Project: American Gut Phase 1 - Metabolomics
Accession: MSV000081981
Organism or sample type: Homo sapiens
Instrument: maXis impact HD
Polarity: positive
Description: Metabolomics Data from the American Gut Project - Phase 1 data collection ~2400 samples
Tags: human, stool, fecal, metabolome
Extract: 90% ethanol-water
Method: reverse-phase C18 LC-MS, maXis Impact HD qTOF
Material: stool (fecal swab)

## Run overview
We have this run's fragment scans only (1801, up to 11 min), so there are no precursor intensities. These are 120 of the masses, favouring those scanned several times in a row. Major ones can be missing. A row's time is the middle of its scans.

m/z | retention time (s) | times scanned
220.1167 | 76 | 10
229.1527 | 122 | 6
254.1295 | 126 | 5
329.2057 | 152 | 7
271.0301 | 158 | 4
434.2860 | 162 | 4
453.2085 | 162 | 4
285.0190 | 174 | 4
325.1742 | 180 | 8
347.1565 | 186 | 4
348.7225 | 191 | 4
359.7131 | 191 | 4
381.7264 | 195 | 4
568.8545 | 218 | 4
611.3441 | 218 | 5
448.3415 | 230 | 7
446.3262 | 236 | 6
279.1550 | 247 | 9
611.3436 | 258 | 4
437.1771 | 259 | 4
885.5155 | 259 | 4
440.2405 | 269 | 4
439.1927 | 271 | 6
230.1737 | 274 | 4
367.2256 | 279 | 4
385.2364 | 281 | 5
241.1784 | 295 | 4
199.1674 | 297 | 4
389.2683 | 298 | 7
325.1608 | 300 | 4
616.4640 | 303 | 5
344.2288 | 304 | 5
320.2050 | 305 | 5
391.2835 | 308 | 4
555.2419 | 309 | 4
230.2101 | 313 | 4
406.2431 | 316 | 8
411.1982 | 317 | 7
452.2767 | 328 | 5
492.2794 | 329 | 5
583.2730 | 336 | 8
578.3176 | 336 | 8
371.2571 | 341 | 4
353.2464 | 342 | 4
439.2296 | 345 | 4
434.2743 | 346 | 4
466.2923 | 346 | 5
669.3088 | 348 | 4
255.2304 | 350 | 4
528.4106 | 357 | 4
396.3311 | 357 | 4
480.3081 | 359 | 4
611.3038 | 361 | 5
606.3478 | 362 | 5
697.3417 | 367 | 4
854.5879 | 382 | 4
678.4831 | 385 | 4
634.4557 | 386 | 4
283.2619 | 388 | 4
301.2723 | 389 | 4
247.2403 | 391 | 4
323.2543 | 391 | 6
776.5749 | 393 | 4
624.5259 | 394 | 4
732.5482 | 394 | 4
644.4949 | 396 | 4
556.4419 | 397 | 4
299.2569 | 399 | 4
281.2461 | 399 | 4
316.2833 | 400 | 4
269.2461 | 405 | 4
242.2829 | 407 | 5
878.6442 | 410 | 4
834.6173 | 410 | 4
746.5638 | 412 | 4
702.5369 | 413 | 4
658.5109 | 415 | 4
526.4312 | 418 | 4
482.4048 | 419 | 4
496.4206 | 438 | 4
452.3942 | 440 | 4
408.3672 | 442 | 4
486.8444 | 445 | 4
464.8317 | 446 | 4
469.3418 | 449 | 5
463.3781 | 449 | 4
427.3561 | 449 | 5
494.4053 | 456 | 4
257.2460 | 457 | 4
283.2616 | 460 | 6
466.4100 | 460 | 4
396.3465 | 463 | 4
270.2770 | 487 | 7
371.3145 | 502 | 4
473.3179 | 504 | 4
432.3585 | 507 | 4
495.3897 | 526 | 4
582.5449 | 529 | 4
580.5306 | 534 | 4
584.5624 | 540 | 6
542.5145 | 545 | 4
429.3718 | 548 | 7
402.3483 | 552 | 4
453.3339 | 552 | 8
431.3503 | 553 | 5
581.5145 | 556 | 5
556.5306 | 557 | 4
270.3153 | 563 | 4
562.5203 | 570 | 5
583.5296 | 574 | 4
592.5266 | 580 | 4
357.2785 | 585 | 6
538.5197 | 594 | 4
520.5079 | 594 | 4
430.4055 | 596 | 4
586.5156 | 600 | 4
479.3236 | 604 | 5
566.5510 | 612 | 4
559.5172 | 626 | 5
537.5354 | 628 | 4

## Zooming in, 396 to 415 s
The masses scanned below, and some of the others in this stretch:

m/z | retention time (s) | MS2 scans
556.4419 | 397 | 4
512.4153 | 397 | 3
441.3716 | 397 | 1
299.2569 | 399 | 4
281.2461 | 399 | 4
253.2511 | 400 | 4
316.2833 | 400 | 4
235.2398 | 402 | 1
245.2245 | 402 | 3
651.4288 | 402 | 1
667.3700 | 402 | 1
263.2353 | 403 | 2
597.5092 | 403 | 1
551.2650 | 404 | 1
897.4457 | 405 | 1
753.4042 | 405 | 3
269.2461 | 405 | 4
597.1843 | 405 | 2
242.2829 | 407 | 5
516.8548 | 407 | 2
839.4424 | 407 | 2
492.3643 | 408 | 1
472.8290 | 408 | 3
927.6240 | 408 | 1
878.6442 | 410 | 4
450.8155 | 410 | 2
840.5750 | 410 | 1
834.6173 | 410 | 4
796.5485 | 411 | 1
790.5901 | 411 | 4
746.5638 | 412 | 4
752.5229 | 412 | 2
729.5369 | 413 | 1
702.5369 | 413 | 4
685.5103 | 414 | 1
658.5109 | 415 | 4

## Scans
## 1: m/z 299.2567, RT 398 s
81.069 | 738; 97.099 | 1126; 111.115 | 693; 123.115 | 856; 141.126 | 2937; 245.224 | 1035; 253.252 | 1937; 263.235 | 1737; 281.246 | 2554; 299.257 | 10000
The ion is C18H35O3+. (p = 1.00).
Peak assignments: 81.069 C6H9+; 97.099 C7H13+; 111.115 C8H15+; 123.115 C9H15+; 141.126 C9H17O+; 245.224 C18H29+ (3 H2O lost); 253.252 C17H33O+ (CH2O2 lost); 263.235 C18H31O+ (2 H2O lost); 281.246 C18H33O2+ (H2O lost); 299.257 precursor

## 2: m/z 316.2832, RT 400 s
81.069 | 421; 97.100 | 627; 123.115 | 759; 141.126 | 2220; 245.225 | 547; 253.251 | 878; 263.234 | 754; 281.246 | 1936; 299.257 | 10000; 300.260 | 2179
The ion is C18H38NO3+. (p = 1.00). Likely class: Fatty Acyls.
Peak assignments: 81.069 C6H9+; 97.100 C7H13+; 123.115 C9H15+; 141.126 C9H17O+; 245.225 C18H29+; 253.251 C17H33O+ (CH5NO2 lost); 263.234 C18H31O+ (2 H2O + NH3 lost); 281.246 C18H33O2+ (H2O + NH3 lost); 299.257 C18H35O3+ (NH3 lost)

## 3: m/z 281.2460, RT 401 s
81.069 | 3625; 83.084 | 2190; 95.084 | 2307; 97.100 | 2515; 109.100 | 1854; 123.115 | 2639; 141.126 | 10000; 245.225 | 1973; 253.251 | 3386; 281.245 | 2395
The ion is C18H33O2+. (p = 1.00).
Peak assignments: 81.069 C6H9+; 83.084 C6H11+; 95.084 C7H11+; 97.100 C7H13+; 109.100 C8H13+; 123.115 C9H15+; 141.126 C9H17O+; 245.225 C18H29+ (2 H2O lost); 253.251 C17H33O+ (CO lost); 281.245 precursor

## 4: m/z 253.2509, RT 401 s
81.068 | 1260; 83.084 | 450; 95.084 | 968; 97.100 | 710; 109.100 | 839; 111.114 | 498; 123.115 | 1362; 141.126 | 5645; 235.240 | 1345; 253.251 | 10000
The ion is C17H33O+. (p = 1.00).
Peak assignments: 81.068 C6H9+; 83.084 C6H11+; 95.084 C7H11+; 97.100 C7H13+; 109.100 C8H13+; 111.114 C8H15+; 123.115 C9H15+; 141.126 C9H17O+; 235.240 C17H31+ (H2O lost); 253.251 precursor

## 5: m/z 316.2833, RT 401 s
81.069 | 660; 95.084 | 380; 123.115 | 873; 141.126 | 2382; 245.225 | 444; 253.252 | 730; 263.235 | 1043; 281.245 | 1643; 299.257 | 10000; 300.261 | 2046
The ion is C18H38NO3+. (p = 1.00).
Peak assignments: 81.069 C6H9+; 123.115 C9H15+; 141.126 C9H17O+; 245.225 C18H29+; 253.252 C17H33O+ (CH5NO2 lost); 263.235 C18H31O+ (2 H2O + NH3 lost); 281.245 C18H33O2+ (H2O + NH3 lost); 299.257 C18H35O3+ (NH3 lost)

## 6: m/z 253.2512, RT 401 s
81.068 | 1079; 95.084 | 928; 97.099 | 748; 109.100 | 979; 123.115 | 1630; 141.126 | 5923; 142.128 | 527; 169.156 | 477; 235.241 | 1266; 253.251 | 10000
The ion is C17H33O+. (p = 1.00).
Peak assignments: 81.068 C6H9+; 95.084 C7H11+; 97.099 C7H13+; 109.100 C8H13+; 123.115 C9H15+; 141.126 C9H17O+; 169.156 C11H21O+ (C6H12 lost); 235.241 C17H31+ (H2O lost); 253.251 precursor

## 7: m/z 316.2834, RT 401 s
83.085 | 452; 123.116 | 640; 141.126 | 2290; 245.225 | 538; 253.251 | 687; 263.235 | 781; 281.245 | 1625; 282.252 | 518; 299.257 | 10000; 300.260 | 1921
The ion is C18H38NO3+. (p = 1.00). Likely class: Fatty Acyls.
Peak assignments: 83.085 C6H11+; 123.116 C9H15+; 141.126 C9H17O+; 245.225 C18H29+; 253.251 C17H33O+ (CH5NO2 lost); 263.235 C18H31O+ (2 H2O + NH3 lost); 281.245 C18H33O2+ (H2O + NH3 lost); 299.257 C18H35O3+ (NH3 lost)

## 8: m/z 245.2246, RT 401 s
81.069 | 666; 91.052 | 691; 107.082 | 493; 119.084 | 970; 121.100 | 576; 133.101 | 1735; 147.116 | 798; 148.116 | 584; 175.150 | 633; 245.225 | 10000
The ion is C18H29+. (p = 1.00).
Peak assignments: 81.069 C6H9+; 91.052 C7H7+; 119.084 C9H11+; 121.100 C9H13+; 133.101 C10H13+; 147.116 C11H15+ (C7H14 lost); 245.225 precursor

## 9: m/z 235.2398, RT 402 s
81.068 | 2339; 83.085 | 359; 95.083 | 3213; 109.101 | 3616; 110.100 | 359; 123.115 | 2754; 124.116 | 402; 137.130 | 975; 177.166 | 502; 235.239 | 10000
The ion is C17H31+. (p = 1.00).
Peak assignments: 81.068 C6H9+; 83.085 C6H11+; 95.083 C7H11+; 109.101 C8H13+; 123.115 C9H15+; 137.130 C10H17+ (C7H14 lost); 235.239 precursor

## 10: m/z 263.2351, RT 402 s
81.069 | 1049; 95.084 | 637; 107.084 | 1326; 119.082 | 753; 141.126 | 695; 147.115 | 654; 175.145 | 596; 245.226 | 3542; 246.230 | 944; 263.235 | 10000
The ion is C18H31O+. (p = 1.00).
Peak assignments: 81.069 C6H9+; 95.084 C7H11+; 107.084 C8H11+; 141.126 C9H17O+; 147.115 C11H15+; 175.145 C13H19+ (C5H12O lost); 245.226 C18H29+ (H2O lost); 263.235 precursor

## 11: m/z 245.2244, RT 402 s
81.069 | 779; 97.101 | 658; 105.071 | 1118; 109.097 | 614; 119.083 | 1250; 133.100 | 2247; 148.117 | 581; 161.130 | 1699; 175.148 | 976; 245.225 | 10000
The ion is C18H29+. (p = 0.95).
Peak assignments: 81.069 C6H9+; 97.101 C7H13+; 119.083 C9H11+; 133.100 C10H13+; 161.130 C12H17+ (C6H12 lost); 175.148 C13H19+ (C5H10 lost); 245.225 precursor

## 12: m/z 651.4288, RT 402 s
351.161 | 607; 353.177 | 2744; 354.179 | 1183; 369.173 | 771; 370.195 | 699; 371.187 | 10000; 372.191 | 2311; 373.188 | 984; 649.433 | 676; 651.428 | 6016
Tentative composition C33H63O12+. This ion alone may not settle the call. (p = 0.64).
Peak assignments: 351.161 C15H27O9+; 353.177 C15H29O9+; 369.173 C15H29O10+; 371.187 C15H31O10+; 651.428 precursor

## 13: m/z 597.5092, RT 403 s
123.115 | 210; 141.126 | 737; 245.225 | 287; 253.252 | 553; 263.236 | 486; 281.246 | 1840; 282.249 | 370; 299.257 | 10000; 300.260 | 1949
The ion is C36H69O6+. (p = 1.00). Likely class: Fatty Acyls.
Peak assignments: 141.126 C9H17O+; 253.252 C17H33O+; 263.236 C18H31O+; 281.246 C18H33O2+; 299.257 C18H35O3+

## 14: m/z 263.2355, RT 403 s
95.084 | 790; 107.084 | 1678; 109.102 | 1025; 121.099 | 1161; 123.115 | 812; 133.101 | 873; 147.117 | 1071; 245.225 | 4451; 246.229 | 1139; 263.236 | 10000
The ion is C18H31O+. (p = 1.00).
Peak assignments: 95.084 C7H11+; 107.084 C8H11+; 121.099 C9H13+; 123.115 C9H15+; 133.101 C10H13+; 147.117 C11H15+; 245.225 C18H29+ (H2O lost); 263.236 precursor

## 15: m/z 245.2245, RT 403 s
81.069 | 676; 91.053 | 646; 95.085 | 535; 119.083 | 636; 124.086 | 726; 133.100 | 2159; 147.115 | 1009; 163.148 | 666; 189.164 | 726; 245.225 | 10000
Tentative composition C18H29+. (p = 0.86).
Peak assignments: 81.069 C6H9+; 91.053 C7H7+; 95.085 C7H11+; 119.083 C9H11+; 133.100 C10H13+; 147.115 C11H15+ (C7H14 lost); 163.148 C12H19+ (C6H10 lost); 189.164 C14H21+ (C4H8 lost); 245.225 precursor

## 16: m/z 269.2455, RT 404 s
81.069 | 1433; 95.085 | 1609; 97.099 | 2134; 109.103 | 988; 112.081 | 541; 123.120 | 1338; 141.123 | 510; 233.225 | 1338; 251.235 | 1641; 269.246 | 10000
The ion is C17H33O2+. (p = 0.98).
Peak assignments: 81.069 C6H9+; 95.085 C7H11+; 97.099 C7H13+; 233.225 C17H29+ (2 H2O lost); 251.235 C17H31O+ (H2O lost); 269.246 precursor

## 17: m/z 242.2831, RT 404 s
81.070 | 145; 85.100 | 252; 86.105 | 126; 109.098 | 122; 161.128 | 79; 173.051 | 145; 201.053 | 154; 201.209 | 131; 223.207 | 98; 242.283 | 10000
The ion is C16H36N+.

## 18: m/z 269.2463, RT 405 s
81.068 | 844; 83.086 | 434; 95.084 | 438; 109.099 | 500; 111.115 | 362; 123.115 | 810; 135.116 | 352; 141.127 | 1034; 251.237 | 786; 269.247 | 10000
The ion is C17H33O2+. (p = 1.00).
Peak assignments: 81.068 C6H9+; 83.086 C6H11+; 95.084 C7H11+; 109.099 C8H13+; 111.115 C8H15+; 123.115 C9H15+; 135.116 C10H15+; 141.127 C9H17O+; 251.237 C17H31O+ (H2O lost); 269.247 precursor

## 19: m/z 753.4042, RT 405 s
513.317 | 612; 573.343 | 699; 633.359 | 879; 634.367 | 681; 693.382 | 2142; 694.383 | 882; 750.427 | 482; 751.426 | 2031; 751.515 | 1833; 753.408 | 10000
Neutral losses: C2H4O2 to 693.382, C6H12O6 to 573.343. Formula: undetermined. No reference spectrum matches.

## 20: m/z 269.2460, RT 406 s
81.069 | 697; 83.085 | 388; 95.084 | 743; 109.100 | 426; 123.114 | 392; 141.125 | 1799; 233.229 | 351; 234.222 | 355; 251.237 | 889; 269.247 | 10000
The ion is C17H33O2+. (p = 1.00).
Peak assignments: 81.069 C6H9+; 83.085 C6H11+; 95.084 C7H11+; 109.100 C8H13+; 123.114 C9H15+; 141.125 C9H17O+; 251.237 C17H31O+ (H2O lost); 269.247 precursor

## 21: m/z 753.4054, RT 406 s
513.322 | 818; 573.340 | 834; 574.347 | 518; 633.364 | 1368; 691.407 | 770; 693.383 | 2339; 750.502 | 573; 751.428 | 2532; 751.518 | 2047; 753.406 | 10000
Neutral losses: C2H4O2 to 693.383, C6H12O6 to 573.340. Formula: undetermined. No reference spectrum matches.

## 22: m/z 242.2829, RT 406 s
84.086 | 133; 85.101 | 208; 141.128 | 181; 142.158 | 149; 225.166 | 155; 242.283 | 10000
The ion is C16H36N+.

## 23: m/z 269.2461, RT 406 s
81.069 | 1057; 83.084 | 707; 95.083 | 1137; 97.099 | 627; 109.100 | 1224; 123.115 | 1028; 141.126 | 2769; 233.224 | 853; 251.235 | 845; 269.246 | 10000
Likely formula C17H32O2 ([M+H]+, ion C17H33O2+). (p = 0.73).
Peak assignments: 81.069 C6H9+; 83.084 C6H11+; 97.099 C7H13+; 109.100 C8H13+; 123.115 C9H15+; 141.126 C9H17O+; 233.224 C17H29+ (2 H2O lost); 251.235 C17H31O+ (H2O lost); 269.246 precursor
Candidates for C17H32O2 [M+H]+, with the chance of each: heptadecane-2,9-dione, CCCCCCCCC(=O)CCCCCCC(C)=O: 0.11; not listed: 0.89

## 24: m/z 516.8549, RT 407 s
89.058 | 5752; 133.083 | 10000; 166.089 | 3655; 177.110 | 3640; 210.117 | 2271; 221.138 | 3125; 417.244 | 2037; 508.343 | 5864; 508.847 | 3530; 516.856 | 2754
Fragments with one fitting formula: 89.058 C4H9O2+. Commonly read as 89.058 (polyethylene glycol unit), though other structures fit. Formula: undetermined. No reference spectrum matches.

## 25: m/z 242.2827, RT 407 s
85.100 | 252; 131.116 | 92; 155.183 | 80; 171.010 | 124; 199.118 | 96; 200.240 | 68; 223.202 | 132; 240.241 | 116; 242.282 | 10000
The ion is C16H36N+.

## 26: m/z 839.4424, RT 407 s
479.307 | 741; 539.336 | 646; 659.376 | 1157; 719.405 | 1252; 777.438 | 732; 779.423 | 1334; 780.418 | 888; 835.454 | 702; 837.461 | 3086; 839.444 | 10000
Neutral losses: C2H4O2 to 779.423, C6H12O6 to 659.376. Formula: undetermined. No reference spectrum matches.

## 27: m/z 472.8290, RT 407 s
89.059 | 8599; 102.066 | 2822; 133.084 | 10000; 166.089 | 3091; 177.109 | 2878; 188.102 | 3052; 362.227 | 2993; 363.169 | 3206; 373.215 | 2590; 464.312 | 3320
Fragments with one fitting formula: 89.059 C4H9O2+. Commonly read as 89.059 (polyethylene glycol unit), though other structures fit. Formula: undetermined. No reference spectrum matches.

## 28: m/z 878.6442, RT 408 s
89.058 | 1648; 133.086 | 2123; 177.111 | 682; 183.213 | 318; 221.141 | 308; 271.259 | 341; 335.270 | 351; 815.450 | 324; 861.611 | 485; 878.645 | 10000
Neutral losses: NH3 to 861.611. Fragments with one fitting formula: 89.058 C4H9O2+. Commonly read as 89.058 (polyethylene glycol unit), though other structures fit. Formula: undetermined. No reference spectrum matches.

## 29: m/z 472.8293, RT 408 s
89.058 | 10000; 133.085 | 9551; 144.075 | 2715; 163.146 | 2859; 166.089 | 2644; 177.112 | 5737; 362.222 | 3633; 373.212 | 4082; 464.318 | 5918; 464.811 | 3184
Fragments with one fitting formula: 89.058 C4H9O2+. Commonly read as 89.058 (polyethylene glycol unit), though other structures fit. Formula: undetermined. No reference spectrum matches.

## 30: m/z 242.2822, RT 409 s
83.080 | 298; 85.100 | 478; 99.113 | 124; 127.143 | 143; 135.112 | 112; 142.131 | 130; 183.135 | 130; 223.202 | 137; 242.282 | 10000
The ion is C16H36N+.

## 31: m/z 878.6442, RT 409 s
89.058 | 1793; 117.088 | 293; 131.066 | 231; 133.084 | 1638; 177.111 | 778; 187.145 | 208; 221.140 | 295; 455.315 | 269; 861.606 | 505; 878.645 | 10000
Fragments with one fitting formula: 89.058 C4H9O2+. Commonly read as 89.058 (polyethylene glycol unit), though other structures fit. Formula: undetermined. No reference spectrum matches.

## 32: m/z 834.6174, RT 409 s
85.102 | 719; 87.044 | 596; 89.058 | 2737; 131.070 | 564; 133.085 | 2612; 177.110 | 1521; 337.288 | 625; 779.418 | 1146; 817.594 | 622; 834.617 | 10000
Neutral losses: NH3 to 817.594. Fragments with one fitting formula: 89.058 C4H9O2+, 87.044 C4H7O2+. Commonly read as 89.058 (polyethylene glycol unit), though other structures fit. Formula: undetermined. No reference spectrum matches.

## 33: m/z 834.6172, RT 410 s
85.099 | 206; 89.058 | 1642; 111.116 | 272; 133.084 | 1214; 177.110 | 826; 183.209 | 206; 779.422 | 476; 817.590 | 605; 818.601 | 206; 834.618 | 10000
Neutral losses: NH3 to 817.590. Fragments with one fitting formula: 111.116 C8H15+, 89.058 C4H9O2+, 85.099 C6H13+. Commonly read as 89.058 (polyethylene glycol unit), though other structures fit. Formula: undetermined. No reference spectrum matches.

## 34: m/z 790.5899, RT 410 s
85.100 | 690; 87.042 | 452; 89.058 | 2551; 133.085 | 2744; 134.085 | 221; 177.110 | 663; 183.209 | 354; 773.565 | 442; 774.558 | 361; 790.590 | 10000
Likely formula C39H80O14 ([M+NH4]+, ion C39H84NO14+). (p = 0.81).
Peak assignments: 85.100 C6H13+; 87.042 C4H7O2+; 89.058 C4H9O2+; 133.085 C6H13O3+; 177.110 C8H17O4+; 183.209 C13H27+; 774.558 C38H80NO14+ (CH4 lost); 790.590 precursor
Candidates for C39H80O14 [M+NH4]+, with the chance of each: CCCCCCCCCCCCCOCCOCCOCCOCCOCCOCCOCCOCCOCCOCCOCCOCCOCCO: 0.45; CC(C)CCCCCCCCCCOCCOCCOCCOCCOCCOCCOCCOCCOCCOCCOCCOCCOCCO: 0.05; not listed: 0.50

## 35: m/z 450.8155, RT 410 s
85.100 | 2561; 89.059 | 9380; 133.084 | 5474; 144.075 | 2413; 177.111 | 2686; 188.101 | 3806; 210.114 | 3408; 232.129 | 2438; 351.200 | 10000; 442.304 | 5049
Fragments with one fitting formula: 89.059 C4H9O2+, 85.100 C6H13+. Commonly read as 89.059 (polyethylene glycol unit), though other structures fit. Formula: undetermined. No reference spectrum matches.

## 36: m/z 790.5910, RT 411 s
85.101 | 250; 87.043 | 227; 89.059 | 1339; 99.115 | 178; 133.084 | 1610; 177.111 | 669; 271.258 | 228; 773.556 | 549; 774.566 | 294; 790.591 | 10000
Neutral losses: NH3 to 773.556. Fragments with one fitting formula: 99.115 C7H15+, 89.059 C4H9O2+, 87.043 C4H7O2+, 85.101 C6H13+. Commonly read as 89.059 (polyethylene glycol unit), though other structures fit. Formula: undetermined. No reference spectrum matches.

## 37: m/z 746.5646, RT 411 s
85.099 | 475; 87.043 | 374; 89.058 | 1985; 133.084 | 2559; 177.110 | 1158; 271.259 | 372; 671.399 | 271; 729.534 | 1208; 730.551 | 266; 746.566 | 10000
Neutral losses: NH3 to 729.534. Fragments with one fitting formula: 89.058 C4H9O2+, 87.043 C4H7O2+, 85.099 C6H13+. Commonly read as 89.058 (polyethylene glycol unit), though other structures fit. Formula: undetermined. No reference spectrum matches.

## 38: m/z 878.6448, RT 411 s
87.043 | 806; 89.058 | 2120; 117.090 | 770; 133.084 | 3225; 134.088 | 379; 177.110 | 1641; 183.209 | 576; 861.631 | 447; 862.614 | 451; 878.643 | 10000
Tentative composition C43H92NO16+. A better scan would help confirm this. (p = 0.71).
Peak assignments: 87.043 C4H7O2+; 89.058 C4H9O2+; 117.090 C6H13O2+; 133.084 C6H13O3+; 177.110 C8H17O4+; 183.209 C13H27+; 878.643 precursor
Candidates for C43H88O16 [M+NH4]+, with the chance of each: CCCCCCCCCCCCCOCCOCCOCCOCCOCCOCCOCCOCCOCCOCCOCCOCCOCCOCCOCCO: 0.21; not listed: 0.79

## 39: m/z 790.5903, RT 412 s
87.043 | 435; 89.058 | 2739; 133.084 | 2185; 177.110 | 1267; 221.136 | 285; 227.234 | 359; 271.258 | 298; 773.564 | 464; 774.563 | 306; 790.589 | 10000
Likely formula C39H80O14 ([M+NH4]+, ion C39H84NO14+). (p = 0.90). Likely class: Organooxygen compounds.
Peak assignments: 87.043 C4H7O2+; 89.058 C4H9O2+; 133.084 C6H13O3+; 177.110 C8H17O4+; 221.136 C10H21O5+; 227.234 C15H31O+; 271.258 C17H35O2+; 790.589 precursor
Candidates for C39H80O14 [M+NH4]+, with the chance of each: CCCCCCCCCCCCCOCCOCCOCCOCCOCCOCCOCCOCCOCCOCCOCCOCCOCCO: 0.37; CC(C)CCCCCCCCCCOCCOCCOCCOCCOCCOCCOCCOCCOCCOCCOCCOCCOCCO: 0.06; not listed: 0.57

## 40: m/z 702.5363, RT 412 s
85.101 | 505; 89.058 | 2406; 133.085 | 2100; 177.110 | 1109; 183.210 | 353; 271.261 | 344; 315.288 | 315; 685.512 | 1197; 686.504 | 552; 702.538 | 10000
The ion is C35H76NO12+. (p = 0.98). Likely class: Organooxygen compounds.
Peak assignments: 85.101 C6H13+; 89.058 C4H9O2+; 133.085 C6H13O3+; 177.110 C8H17O4+; 183.210 C13H27+; 271.261 C17H35O2+; 315.288 C19H39O3+; 686.504 C34H72NO12+ (CH4 lost)

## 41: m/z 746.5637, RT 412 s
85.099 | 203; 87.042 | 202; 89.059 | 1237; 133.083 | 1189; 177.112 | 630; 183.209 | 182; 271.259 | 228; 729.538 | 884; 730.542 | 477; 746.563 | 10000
Likely formula C37H76O13 ([M+NH4]+, ion C37H80NO13+). (p = 0.94). Likely class: Organooxygen compounds.
Peak assignments: 85.099 C6H13+; 87.042 C4H7O2+; 89.059 C4H9O2+; 133.083 C6H13O3+; 177.112 C8H17O4+; 183.209 C13H27+; 271.259 C17H35O2+; 746.563 precursor
Candidates for C37H76O13 [M+NH4]+, with the chance of each: CCCCCCCCCCCCCOCCOCCOCCOCCOCCOCCOCCOCCOCCOCCOCCOCCO: 0.34; CC(C)CCCCCCCCCCOCCOCCOCCOCCOCCOCCOCCOCCOCCOCCOCCOCCO: 0.06; not listed: 0.60

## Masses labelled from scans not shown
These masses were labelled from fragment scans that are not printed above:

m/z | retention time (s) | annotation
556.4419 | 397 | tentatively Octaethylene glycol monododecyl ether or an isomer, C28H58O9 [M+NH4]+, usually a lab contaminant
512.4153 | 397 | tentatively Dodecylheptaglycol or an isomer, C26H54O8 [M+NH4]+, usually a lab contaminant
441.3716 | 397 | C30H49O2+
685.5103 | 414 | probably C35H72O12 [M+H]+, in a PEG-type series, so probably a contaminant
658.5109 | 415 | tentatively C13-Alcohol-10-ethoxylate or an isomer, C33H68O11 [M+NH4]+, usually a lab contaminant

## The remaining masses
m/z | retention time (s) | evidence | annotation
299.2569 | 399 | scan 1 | C18H35O3+
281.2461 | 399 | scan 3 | C18H33O2+
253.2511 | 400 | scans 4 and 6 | C17H33O+
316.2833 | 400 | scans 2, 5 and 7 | C18H38NO3+
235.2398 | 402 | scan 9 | C17H31+
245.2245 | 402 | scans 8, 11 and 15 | C18H29+
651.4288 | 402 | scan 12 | tentatively C33H63O12+
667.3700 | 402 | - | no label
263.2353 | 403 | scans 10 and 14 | C18H31O+
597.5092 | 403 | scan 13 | C36H69O6+
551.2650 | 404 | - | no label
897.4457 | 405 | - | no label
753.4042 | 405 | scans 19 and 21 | no label
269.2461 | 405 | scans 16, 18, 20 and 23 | probably C17H32O2 [M+H]+
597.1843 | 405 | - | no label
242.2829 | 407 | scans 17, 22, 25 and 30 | probably C16H36N+
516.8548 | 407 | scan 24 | no label
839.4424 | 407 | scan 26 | no label
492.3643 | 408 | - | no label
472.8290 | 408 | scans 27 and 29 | no label
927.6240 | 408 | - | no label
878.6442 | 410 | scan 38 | tentatively C43H92NO16+, in a PEG-type series, so probably a contaminant
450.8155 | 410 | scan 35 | no label
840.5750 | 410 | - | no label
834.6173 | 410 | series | likely an ethoxylated polymer, one of a series 44.026 Da apart in neutral mass
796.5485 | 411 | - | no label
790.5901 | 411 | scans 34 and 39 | probably C39H80O14 [M+NH4]+, in a PEG-type series, so probably a contaminant
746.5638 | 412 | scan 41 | probably C37H76O13 [M+NH4]+, in a PEG-type series, so probably a contaminant
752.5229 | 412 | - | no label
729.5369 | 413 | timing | probably [M+H]+ of the molecule that gives 746.5638 (C37H76O13), in a PEG-type series, so probably a contaminant
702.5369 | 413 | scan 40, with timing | probably [M+NH4]+ of the molecule that gives 685.5103 (C35H72O12), in a PEG-type series, so probably a contaminant

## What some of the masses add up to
- At 412 s, 2 masses probably come from one molecule, C37H76O13, in a PEG-type series, so probably a contaminant: 746.5638 [M+NH4]+ and 729.5369 [M+H]+.
- At 414 s, 2 masses probably come from one molecule, C35H72O12, in a PEG-type series, so probably a contaminant: 685.5103 [M+H]+ and 702.5369 [M+NH4]+.